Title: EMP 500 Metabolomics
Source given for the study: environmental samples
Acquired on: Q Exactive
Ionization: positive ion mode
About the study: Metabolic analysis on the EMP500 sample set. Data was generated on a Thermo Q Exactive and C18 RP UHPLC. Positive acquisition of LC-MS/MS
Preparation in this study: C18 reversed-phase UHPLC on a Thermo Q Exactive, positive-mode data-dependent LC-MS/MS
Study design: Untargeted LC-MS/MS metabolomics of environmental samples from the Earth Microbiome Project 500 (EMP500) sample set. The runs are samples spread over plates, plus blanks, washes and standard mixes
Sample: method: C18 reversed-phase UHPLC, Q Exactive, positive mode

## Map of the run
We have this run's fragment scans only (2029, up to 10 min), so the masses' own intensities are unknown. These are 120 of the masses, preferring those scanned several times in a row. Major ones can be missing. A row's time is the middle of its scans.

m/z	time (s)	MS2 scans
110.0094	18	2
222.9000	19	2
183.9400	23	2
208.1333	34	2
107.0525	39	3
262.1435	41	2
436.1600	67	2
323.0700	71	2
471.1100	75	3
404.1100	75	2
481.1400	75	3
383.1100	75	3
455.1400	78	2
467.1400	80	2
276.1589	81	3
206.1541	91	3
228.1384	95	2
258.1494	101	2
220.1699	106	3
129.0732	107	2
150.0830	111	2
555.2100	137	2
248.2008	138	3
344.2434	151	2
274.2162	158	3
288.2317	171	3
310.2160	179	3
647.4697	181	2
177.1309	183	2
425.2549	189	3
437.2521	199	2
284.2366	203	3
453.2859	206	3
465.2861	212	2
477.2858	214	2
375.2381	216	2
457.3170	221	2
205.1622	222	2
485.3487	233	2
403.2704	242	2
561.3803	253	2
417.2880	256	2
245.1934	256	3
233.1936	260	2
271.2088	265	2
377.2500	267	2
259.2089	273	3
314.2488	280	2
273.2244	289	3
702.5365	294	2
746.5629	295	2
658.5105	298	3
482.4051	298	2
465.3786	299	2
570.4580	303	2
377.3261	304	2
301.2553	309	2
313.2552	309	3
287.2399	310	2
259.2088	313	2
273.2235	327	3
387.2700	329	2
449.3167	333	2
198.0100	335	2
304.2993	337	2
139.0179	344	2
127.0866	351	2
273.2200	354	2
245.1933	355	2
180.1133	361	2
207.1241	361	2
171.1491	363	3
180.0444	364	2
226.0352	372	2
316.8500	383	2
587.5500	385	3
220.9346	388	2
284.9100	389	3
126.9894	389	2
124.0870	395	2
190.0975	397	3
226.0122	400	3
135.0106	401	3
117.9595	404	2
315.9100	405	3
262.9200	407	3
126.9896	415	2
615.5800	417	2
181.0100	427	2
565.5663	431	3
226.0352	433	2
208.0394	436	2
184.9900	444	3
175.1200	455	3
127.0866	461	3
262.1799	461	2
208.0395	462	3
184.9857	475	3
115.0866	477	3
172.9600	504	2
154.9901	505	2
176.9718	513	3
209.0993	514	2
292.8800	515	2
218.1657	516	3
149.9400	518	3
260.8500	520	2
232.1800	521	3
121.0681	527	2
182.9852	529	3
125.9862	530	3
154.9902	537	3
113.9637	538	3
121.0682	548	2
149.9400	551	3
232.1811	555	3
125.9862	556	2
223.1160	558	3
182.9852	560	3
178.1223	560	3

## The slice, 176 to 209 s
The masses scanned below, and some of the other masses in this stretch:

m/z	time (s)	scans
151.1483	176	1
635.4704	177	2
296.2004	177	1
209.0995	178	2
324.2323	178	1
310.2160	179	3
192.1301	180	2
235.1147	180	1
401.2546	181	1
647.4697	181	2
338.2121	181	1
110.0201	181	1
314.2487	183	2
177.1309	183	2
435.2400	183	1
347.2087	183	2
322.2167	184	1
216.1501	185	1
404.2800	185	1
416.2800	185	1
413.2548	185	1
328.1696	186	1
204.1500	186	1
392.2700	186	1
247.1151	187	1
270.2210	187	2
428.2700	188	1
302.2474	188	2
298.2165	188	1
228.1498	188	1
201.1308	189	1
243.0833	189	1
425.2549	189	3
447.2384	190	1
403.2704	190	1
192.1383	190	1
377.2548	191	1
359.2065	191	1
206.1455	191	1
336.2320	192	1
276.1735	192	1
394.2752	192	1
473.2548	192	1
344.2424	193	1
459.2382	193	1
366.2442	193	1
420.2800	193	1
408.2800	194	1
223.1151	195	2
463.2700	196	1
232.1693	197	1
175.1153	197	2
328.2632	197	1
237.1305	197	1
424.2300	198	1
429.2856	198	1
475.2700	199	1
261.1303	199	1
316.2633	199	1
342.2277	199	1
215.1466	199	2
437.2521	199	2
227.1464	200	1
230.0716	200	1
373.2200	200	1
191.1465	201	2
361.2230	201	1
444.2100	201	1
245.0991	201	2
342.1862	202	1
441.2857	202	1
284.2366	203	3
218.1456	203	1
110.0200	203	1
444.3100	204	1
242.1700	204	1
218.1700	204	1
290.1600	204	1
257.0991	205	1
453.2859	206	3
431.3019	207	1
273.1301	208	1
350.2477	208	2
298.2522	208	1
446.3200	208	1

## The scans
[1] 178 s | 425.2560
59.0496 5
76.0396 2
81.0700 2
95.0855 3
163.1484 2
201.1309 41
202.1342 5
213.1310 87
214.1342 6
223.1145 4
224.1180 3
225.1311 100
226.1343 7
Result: Possibly a dimer of the ion at 213.1310. Ranked ion formulas (unconfirmed): C20H41O7S+ 0.13.

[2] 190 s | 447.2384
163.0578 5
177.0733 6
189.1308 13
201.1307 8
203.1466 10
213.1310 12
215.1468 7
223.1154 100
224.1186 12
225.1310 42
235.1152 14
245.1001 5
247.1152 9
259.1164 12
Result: Tentative composition C26H39O2S2+.
Peaks:
- 259.1164 C16H19OS+
- 247.1152 C15H19OS+
- 245.1001 C15H17OS+
- 235.1152 C14H19OS+
- 225.1310 C13H21OS+
- 223.1154 C13H19OS+
- 215.1468 C12H23OS+
- 213.1310 C12H21OS+
- 203.1466 C11H23OS+
- 201.1307 C11H21OS+
- 189.1308 C10H21OS+
- 177.0733 C11H13S+
- 163.0578 C10H11S+

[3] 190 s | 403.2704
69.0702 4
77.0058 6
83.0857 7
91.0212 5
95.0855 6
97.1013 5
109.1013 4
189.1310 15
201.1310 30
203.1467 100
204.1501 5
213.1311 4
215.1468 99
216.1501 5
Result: Ranked ion formulas (unconfirmed): C22H43O2S2+ 0.66. Top candidate: [M+H]+ of C22H42O2S2. Under C22H43O2S2+: assigned ions: 215.1468 C12H23OS+, 203.1467 C11H23OS+, 201.1310 C11H21OS+, 189.1310 C10H21OS+, 109.1013 C8H13+, 97.1013 C7H13+, 95.0855 C7H11+, 91.0212 C3H7OS+, 83.0857 C6H11+, 77.0058 C2H5OS+.

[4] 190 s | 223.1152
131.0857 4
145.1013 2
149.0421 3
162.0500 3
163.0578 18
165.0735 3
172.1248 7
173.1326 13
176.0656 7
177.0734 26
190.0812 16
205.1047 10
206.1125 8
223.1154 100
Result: Ion C13H19OS+, likely [M+H]+ of C13H18OS; structure open.
Peaks:
- 223.1154 precursor
- 206.1125 C13H18S+•
- 205.1047 C13H17S+ (H2O lost)
- 190.0812 C12H14S+•
- 177.0734 C11H13S+ (C2H6O lost)
- 176.0656 C11H12S+•
- 173.1326 C13H17+ (H2OS lost)
- 172.1248 C13H16+•
- 165.0735 C10H13S+ (C3H6O lost)
- 163.0578 C10H11S+ (C3H8O lost)
- 162.0500 C10H10S+•
- 149.0421 C9H9S+ (C4H10O lost)
- 145.1013 C11H13+ (C2H6OS lost)
- 131.0857 C10H11+ (C3H8OS lost)

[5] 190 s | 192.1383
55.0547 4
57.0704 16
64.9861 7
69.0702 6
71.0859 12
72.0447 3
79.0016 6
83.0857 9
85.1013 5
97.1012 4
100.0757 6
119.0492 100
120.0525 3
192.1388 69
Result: The ion is C12H18NO+. Likely class: Benzene and substituted derivatives.
Peaks:
- 192.1388 precursor
- 119.0492 C8H7O+ (C4H11N lost)
- 100.0757 C5H10NO+ (C7H8 lost)
- 85.1013 C6H13+
- 83.0857 C6H11+
- 71.0859 C5H11+
- 69.0702 C5H9+
- 57.0704 C4H9+
- 55.0547 C4H7+

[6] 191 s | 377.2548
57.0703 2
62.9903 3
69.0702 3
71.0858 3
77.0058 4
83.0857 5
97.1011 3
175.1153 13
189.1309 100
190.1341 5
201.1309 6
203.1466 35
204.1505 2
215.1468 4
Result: Ion C20H41O2S2+, likely [2M+H]+ of C10H20OS; structure open. This ion alone may not settle the call.
Peaks:
- 203.1466 C11H23OS+
- 201.1309 C11H21OS+
- 189.1309 C10H21OS+
- 175.1153 C9H19OS+
- 83.0857 C6H11+

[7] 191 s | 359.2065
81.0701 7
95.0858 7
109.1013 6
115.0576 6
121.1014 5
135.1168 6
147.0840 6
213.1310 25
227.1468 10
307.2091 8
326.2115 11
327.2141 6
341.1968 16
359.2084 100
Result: Tentative composition C18H31O7+. The call may need more than this one scan.

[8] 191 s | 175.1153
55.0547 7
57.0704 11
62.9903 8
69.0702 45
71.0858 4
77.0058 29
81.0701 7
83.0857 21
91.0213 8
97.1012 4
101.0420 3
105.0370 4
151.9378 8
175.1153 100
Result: Ion C9H19OS+, likely [M+H]+ of C9H18OS; structure open.
Peaks:
- 175.1153 precursor
- 105.0370 C4H9OS+ (C5H10 lost)
- 101.0420 C5H9S+ (C4H10O lost)
- 97.1012 C7H13+ (C2H6OS lost)
- 91.0213 C3H7OS+ (C6H12 lost)
- 83.0857 C6H11+ (C3H8OS lost)
- 81.0701 C6H9+
- 77.0058 C2H5OS+ (C7H14 lost)
- 71.0858 C5H11+
- 69.0702 C5H9+
- 62.9903 CH3OS+
- 57.0704 C4H9+
- 55.0547 C4H7+

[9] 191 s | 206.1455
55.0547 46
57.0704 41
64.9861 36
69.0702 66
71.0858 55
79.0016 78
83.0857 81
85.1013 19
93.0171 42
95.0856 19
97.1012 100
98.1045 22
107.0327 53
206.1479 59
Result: No confident match or formula.

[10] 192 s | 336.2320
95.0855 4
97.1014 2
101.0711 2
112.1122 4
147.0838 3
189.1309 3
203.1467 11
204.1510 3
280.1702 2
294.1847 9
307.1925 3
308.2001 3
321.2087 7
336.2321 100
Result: Tentative composition C23H30NO+. A better scan would help confirm this.
Peaks:
- 336.2321 precursor
- 321.2087 C22H27NO+•
- 308.2001 C21H26NO+ (C2H4 lost)
- 307.1925 C21H25NO+•
- 294.1847 C20H24NO+ (C3H6 lost)
- 280.1702 C19H22NO+ (C4H8 lost)
- 112.1122 C7H14N+
- 97.1014 C7H13+
- 95.0855 C7H11+

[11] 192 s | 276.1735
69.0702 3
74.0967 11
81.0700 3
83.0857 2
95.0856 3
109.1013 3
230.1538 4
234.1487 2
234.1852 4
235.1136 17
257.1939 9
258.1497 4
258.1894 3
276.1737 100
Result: By mass alone: 109.1013 C8H13+, 95.0856 C7H11+, 83.0857 C6H11+, 81.0700 C6H9+, 74.0967 C4H12N+, 69.0702 C5H9+.

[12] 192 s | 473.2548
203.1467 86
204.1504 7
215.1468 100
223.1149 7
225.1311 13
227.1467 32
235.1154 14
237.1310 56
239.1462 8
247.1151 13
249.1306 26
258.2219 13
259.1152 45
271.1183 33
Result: Possibly a dimer of the ion at 237.1310.

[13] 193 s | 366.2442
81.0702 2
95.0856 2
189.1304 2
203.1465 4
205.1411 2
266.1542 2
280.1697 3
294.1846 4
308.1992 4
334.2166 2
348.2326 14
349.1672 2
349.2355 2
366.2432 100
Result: Tentative composition C24H32NO2+.
Peaks:
- 366.2432 precursor
- 348.2326 C24H30NO+ (H2O lost)
- 334.2166 C23H28NO+ (CH4O lost)
- 308.1992 C21H26NO+ (C3H6O lost)
- 294.1846 C20H24NO+ (C4H8O lost)
- 280.1697 C19H22NO+ (C5H10O lost)
- 266.1542 C18H20NO+
- 95.0856 C7H11+
- 81.0702 C6H9+

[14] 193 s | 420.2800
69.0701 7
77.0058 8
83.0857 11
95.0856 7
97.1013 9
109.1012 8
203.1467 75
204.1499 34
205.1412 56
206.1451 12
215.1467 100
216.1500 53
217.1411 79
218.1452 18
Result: By mass alone: 109.1012 C8H13+, 97.1013 C7H13+, 95.0856 C7H11+, 83.0857 C6H11+, 69.0701 C5H9+.

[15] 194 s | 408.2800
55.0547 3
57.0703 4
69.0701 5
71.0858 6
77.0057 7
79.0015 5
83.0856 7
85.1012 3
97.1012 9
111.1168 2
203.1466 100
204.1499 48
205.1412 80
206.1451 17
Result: By mass alone: 97.1012 C7H13+, 83.0856 C6H11+, 71.0858 C5H11+, 69.0701 C5H9+.

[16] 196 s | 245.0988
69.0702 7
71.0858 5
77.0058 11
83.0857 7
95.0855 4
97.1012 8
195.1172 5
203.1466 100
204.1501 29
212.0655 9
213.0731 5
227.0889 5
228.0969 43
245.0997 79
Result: By mass alone: 83.0857 C6H11+, 69.0702 C5H9+.

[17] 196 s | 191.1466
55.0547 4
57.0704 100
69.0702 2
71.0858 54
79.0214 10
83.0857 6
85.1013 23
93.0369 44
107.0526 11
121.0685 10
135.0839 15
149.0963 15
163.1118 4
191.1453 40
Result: Ion C10H23OS+, likely [M+H]+ of C10H22OS; structure open.
Peaks:
- 191.1453 precursor
- 135.0839 C6H15OS+ (C4H8 lost)
- 121.0685 C5H13OS+ (C5H10 lost)
- 107.0526 C4H11OS+ (C6H12 lost)
- 93.0369 C3H9OS+ (C7H14 lost)
- 85.1013 C6H13+
- 83.0857 C6H11+
- 79.0214 C2H7OS+
- 71.0858 C5H11+
- 57.0704 C4H9+
- 55.0547 C4H7+

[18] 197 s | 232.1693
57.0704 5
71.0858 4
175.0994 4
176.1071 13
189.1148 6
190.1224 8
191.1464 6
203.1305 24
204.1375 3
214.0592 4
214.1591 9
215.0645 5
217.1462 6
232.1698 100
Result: The ion is C15H22NO+.
Peaks:
- 232.1698 precursor
- 217.1462 C14H19NO+•
- 214.1591 C15H20N+ (H2O lost)
- 204.1375 C13H18NO+ (C2H4 lost)
- 203.1305 C13H17NO+•
- 190.1224 C12H16NO+ (C3H6 lost)
- 189.1148 C12H15NO+•
- 176.1071 C11H14NO+ (C4H8 lost)
- 175.0994 C11H13NO+•
- 71.0858 C5H11+
- 57.0704 C4H9+

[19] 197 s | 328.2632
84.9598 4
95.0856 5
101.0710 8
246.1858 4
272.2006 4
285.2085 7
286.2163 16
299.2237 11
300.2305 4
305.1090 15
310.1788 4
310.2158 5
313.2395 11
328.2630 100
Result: Tentative composition C22H34NO+.
Structure candidates for C22H33NO [M+H]+, most likely first:
- 0.37 CCOc1c(C(C)C)cc2c(c1C(C)C)C=CC1(CCCCC1)N2
- 0.07 CCNC(=O)C=C(C)C=CC=C(C)C=CC1=C(C)CCCC1(C)C
- 0.56 something else
Peaks:
- 328.2630 precursor
- 313.2395 C21H31NO+•
- 299.2237 C20H29NO+•
- 286.2163 C19H28NO+ (C3H6 lost)
- 285.2085 C19H27NO+•
- 272.2006 C18H26NO+ (C4H8 lost)
- 246.1858 C16H24NO+ (C6H10 lost)
- 95.0856 C7H11+

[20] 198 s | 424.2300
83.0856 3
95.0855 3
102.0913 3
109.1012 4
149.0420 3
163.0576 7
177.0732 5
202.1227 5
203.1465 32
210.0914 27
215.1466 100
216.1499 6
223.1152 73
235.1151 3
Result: Ranked ion formulas (unconfirmed): C26H34NO2S+ 0.13.

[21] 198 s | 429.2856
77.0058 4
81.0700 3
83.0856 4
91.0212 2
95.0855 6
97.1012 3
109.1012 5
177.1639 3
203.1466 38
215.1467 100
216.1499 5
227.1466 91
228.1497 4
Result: Possibly a dimer of the ion at 215.1467. By mass alone: 95.0855 C7H11+. Ranked ion formulas (unconfirmed): C24H45O2S2+ 0.19.

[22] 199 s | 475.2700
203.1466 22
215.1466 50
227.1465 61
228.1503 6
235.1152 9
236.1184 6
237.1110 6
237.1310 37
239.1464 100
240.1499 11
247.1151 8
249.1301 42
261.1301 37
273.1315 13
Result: Tentative composition C27H39O7+. A better scan would help confirm this. Some main peaks are unassigned, so the spectrum may be mixed.

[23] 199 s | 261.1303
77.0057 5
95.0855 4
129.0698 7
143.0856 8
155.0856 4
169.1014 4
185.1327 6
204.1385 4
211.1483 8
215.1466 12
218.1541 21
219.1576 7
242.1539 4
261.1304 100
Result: Tentative composition C10H22NaO6+. This ion alone may not settle the call.

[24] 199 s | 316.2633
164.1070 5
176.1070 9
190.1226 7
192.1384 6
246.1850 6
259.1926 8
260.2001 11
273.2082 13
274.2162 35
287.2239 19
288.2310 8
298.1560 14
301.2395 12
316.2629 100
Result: Ion C21H34NO+, likely [M+H]+ of C21H33NO; structure open.
Peaks:
- 316.2629 precursor
- 301.2395 C20H31NO+•
- 288.2310 C19H30NO+ (C2H4 lost)
- 287.2239 C19H29NO+•
- 274.2162 C18H28NO+ (C3H6 lost)
- 273.2082 C18H27NO+•
- 260.2001 C17H26NO+ (C4H8 lost)
- 259.1926 C17H25NO+•
- 246.1850 C16H24NO+ (C5H10 lost)
- 192.1384 C12H18NO+
- 190.1226 C12H16NO+
- 176.1070 C11H14NO+
- 164.1070 C10H14NO+

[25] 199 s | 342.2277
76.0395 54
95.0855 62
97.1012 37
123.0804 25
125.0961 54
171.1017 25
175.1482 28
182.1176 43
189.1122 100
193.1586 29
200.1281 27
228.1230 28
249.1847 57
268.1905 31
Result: A weak lead: FA 16:2;O2 amide of glycine, C18H31NO5, [M+H]+.
Peaks:
- 268.1905 C15H26NO3+ (C3H6O2 lost)
- 249.1847 C16H25O2+ (C2H7NO3 lost)
- 228.1230 C11H18NO4+
- 200.1281 C10H18NO3+
- 193.1586 C13H21O+
- 189.1122 C9H17O4+
- 182.1176 C10H16NO2+
- 175.1482 C13H19+
- 171.1017 C9H15O3+
- 125.0961 C8H13O+
- 123.0804 C8H11O+
- 97.1012 C7H13+
- 95.0855 C7H11+
- 76.0395 C2H6NO2+

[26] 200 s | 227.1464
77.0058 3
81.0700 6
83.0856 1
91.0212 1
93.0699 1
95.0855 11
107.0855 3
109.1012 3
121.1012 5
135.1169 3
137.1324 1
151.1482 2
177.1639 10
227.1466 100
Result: Ion C13H23OS+, likely [M+H]+ of C13H22OS; structure open.
Peaks:
- 227.1466 precursor
- 177.1639 C13H21+ (H2OS lost)
- 151.1482 C11H19+ (C2H4OS lost)
- 137.1324 C10H17+ (C3H6OS lost)
- 135.1169 C10H15+ (C3H8OS lost)
- 121.1012 C9H13+
- 109.1012 C8H13+
- 107.0855 C8H11+
- 95.0855 C7H11+
- 93.0699 C7H9+
- 91.0212 C3H7OS+
- 83.0856 C6H11+
- 81.0700 C6H9+
- 77.0058 C2H5OS+

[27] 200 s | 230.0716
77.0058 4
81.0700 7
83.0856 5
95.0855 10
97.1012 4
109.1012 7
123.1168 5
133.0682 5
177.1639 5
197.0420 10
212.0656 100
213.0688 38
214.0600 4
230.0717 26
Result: No annotation.

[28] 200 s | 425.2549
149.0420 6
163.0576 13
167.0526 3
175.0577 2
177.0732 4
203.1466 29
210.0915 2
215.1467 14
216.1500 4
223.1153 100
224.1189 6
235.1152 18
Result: Tentative composition C23H37O7+. A better scan would help confirm this. Some main peaks are unassigned, so the spectrum may be mixed.

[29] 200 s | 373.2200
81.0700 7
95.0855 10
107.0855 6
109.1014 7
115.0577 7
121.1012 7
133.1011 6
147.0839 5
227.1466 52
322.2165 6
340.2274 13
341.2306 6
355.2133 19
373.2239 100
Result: Tentative composition C19H33O7+. The call may need more than this one scan.

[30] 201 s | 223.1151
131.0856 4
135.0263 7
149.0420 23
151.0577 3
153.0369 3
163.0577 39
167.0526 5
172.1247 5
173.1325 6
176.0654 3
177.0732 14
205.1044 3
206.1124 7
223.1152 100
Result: Ion C13H19OS+, likely [M+H]+ of C13H18OS; structure open.
Peaks:
- 223.1152 precursor
- 206.1124 C13H18S+•
- 205.1044 C13H17S+ (H2O lost)
- 177.0732 C11H13S+ (C2H6O lost)
- 173.1325 C13H17+ (H2OS lost)
- 172.1247 C13H16+•
- 167.0526 C9H11OS+ (C4H8 lost)
- 163.0577 C10H11S+ (C3H8O lost)
- 153.0369 C8H9OS+ (C5H10 lost)
- 151.0577 C9H11S+ (C4H8O lost)
- 149.0420 C9H9S+ (C4H10O lost)
- 135.0263 C8H7S+ (C5H12O lost)
- 131.0856 C10H11+ (C3H8OS lost)

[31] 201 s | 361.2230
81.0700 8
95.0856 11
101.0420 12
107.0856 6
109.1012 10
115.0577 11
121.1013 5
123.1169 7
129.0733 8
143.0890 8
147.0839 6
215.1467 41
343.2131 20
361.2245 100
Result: Tentative composition C18H33O7+. This ion alone may not settle the call.

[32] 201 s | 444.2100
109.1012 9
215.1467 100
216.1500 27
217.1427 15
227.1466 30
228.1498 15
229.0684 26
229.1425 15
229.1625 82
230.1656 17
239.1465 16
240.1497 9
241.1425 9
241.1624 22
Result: By mass alone: 109.1012 C8H13+.

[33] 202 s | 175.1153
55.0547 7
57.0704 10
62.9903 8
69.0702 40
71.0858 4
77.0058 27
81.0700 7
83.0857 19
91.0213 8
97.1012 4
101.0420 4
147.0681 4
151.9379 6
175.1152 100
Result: Ion C9H19OS+, likely [M+H]+ of C9H18OS; structure open.
Peaks:
- 175.1152 precursor
- 101.0420 C5H9S+ (C4H10O lost)
- 97.1012 C7H13+ (C2H6OS lost)
- 91.0213 C3H7OS+ (C6H12 lost)
- 83.0857 C6H11+ (C3H8OS lost)
- 81.0700 C6H9+
- 77.0058 C2H5OS+ (C7H14 lost)
- 71.0858 C5H11+
- 69.0702 C5H9+
- 62.9903 CH3OS+
- 57.0704 C4H9+
- 55.0547 C4H7+

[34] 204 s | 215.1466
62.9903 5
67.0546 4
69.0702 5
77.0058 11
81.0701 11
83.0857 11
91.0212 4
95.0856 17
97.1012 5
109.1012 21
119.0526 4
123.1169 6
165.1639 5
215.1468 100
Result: Ion C12H23OS+, likely [M+H]+ of C12H22OS; structure open.
Peaks:
- 215.1468 precursor
- 165.1639 C12H21+ (H2OS lost)
- 123.1169 C9H15+ (C3H8OS lost)
- 119.0526 C5H11OS+ (C7H12 lost)
- 109.1012 C8H13+
- 97.1012 C7H13+
- 95.0856 C7H11+
- 91.0212 C3H7OS+
- 83.0857 C6H11+
- 81.0701 C6H9+
- 77.0058 C2H5OS+
- 69.0702 C5H9+
- 67.0546 C5H7+
- 62.9903 CH3OS+

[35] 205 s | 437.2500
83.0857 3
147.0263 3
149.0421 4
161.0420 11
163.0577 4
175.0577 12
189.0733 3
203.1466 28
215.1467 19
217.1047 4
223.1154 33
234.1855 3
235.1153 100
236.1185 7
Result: Tentative composition C22H38NaO7+. This ion alone may not settle the call.

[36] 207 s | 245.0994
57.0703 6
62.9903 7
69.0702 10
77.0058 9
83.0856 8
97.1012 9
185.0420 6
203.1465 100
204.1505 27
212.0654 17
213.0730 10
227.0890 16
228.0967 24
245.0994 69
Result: Tentative composition C9H18NaO6+. This ion alone may not settle the call.

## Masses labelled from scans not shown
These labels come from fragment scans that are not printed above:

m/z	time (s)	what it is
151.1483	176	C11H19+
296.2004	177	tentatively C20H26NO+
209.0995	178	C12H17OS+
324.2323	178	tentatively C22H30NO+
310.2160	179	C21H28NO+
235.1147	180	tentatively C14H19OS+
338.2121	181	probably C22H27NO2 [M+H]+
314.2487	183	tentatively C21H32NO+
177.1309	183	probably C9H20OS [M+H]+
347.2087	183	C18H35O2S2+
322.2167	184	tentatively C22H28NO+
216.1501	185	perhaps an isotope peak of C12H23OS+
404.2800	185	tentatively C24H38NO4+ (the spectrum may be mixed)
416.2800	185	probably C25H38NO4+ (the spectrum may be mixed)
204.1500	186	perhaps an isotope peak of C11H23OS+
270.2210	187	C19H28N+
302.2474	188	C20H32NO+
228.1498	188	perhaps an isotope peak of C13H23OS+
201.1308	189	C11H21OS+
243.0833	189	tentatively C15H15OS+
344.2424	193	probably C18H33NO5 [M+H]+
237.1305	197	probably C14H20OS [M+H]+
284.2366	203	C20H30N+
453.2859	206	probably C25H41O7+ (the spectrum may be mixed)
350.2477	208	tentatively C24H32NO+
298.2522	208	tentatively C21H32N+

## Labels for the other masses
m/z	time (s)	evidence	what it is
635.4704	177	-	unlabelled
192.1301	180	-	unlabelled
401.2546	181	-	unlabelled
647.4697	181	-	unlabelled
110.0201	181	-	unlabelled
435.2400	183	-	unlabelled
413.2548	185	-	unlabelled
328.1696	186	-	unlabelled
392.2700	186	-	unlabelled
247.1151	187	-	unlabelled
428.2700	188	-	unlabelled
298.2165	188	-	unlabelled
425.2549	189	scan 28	tentatively C23H37O7+ (the spectrum may be mixed)
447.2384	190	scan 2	tentatively C26H39O2S2+
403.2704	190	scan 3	unlabelled
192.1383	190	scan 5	C12H18NO+
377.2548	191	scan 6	probably C10H20OS [2M+H]+
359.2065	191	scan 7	tentatively C18H31O7+
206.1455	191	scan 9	unlabelled
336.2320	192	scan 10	tentatively C23H30NO+
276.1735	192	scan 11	unlabelled
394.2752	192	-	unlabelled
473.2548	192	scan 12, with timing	probably [2M+H]+ of the molecule that gives 237.1305 (C14H20OS)
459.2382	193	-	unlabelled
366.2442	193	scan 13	tentatively C24H32NO2+
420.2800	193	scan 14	unlabelled
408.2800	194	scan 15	unlabelled
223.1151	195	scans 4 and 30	probably C13H18OS [M+H]+
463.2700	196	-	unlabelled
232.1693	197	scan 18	C15H22NO+
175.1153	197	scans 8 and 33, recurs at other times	probably C9H18OS [M+H]+ (perhaps background, or a peak's tail)
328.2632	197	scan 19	tentatively C22H34NO+
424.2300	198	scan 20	unlabelled
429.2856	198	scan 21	unlabelled
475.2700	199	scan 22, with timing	tentatively C27H39O7+ (the spectrum may be mixed), though it may just be [2M+Na]+ of the molecule that gives 227.1464 (C13H22OS)
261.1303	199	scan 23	tentatively C10H22NaO6+
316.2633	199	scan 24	probably C21H33NO [M+H]+
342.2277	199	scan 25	tentatively FA 16:2;O2 amide of glycine, C18H31NO5 [M+H]+
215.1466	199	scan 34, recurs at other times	probably C12H22OS [M+H]+ (perhaps background, or a peak's tail)
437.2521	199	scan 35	tentatively C22H38NaO7+
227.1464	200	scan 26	probably C13H22OS [M+H]+
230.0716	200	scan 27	unlabelled
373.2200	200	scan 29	tentatively C19H33O7+
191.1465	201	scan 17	probably C10H22OS [M+H]+
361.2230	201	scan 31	tentatively C18H33O7+
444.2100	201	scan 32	unlabelled
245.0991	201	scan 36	tentatively C9H18NaO6+
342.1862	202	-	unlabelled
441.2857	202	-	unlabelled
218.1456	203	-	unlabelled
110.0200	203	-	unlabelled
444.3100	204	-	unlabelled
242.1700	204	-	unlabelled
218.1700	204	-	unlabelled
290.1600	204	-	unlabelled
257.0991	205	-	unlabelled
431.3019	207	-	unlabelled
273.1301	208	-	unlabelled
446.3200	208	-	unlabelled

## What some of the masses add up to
- At 197 s, 2 masses probably come from one molecule, C14H20OS: 237.1305 [M+H]+ and 473.2548 [2M+H]+.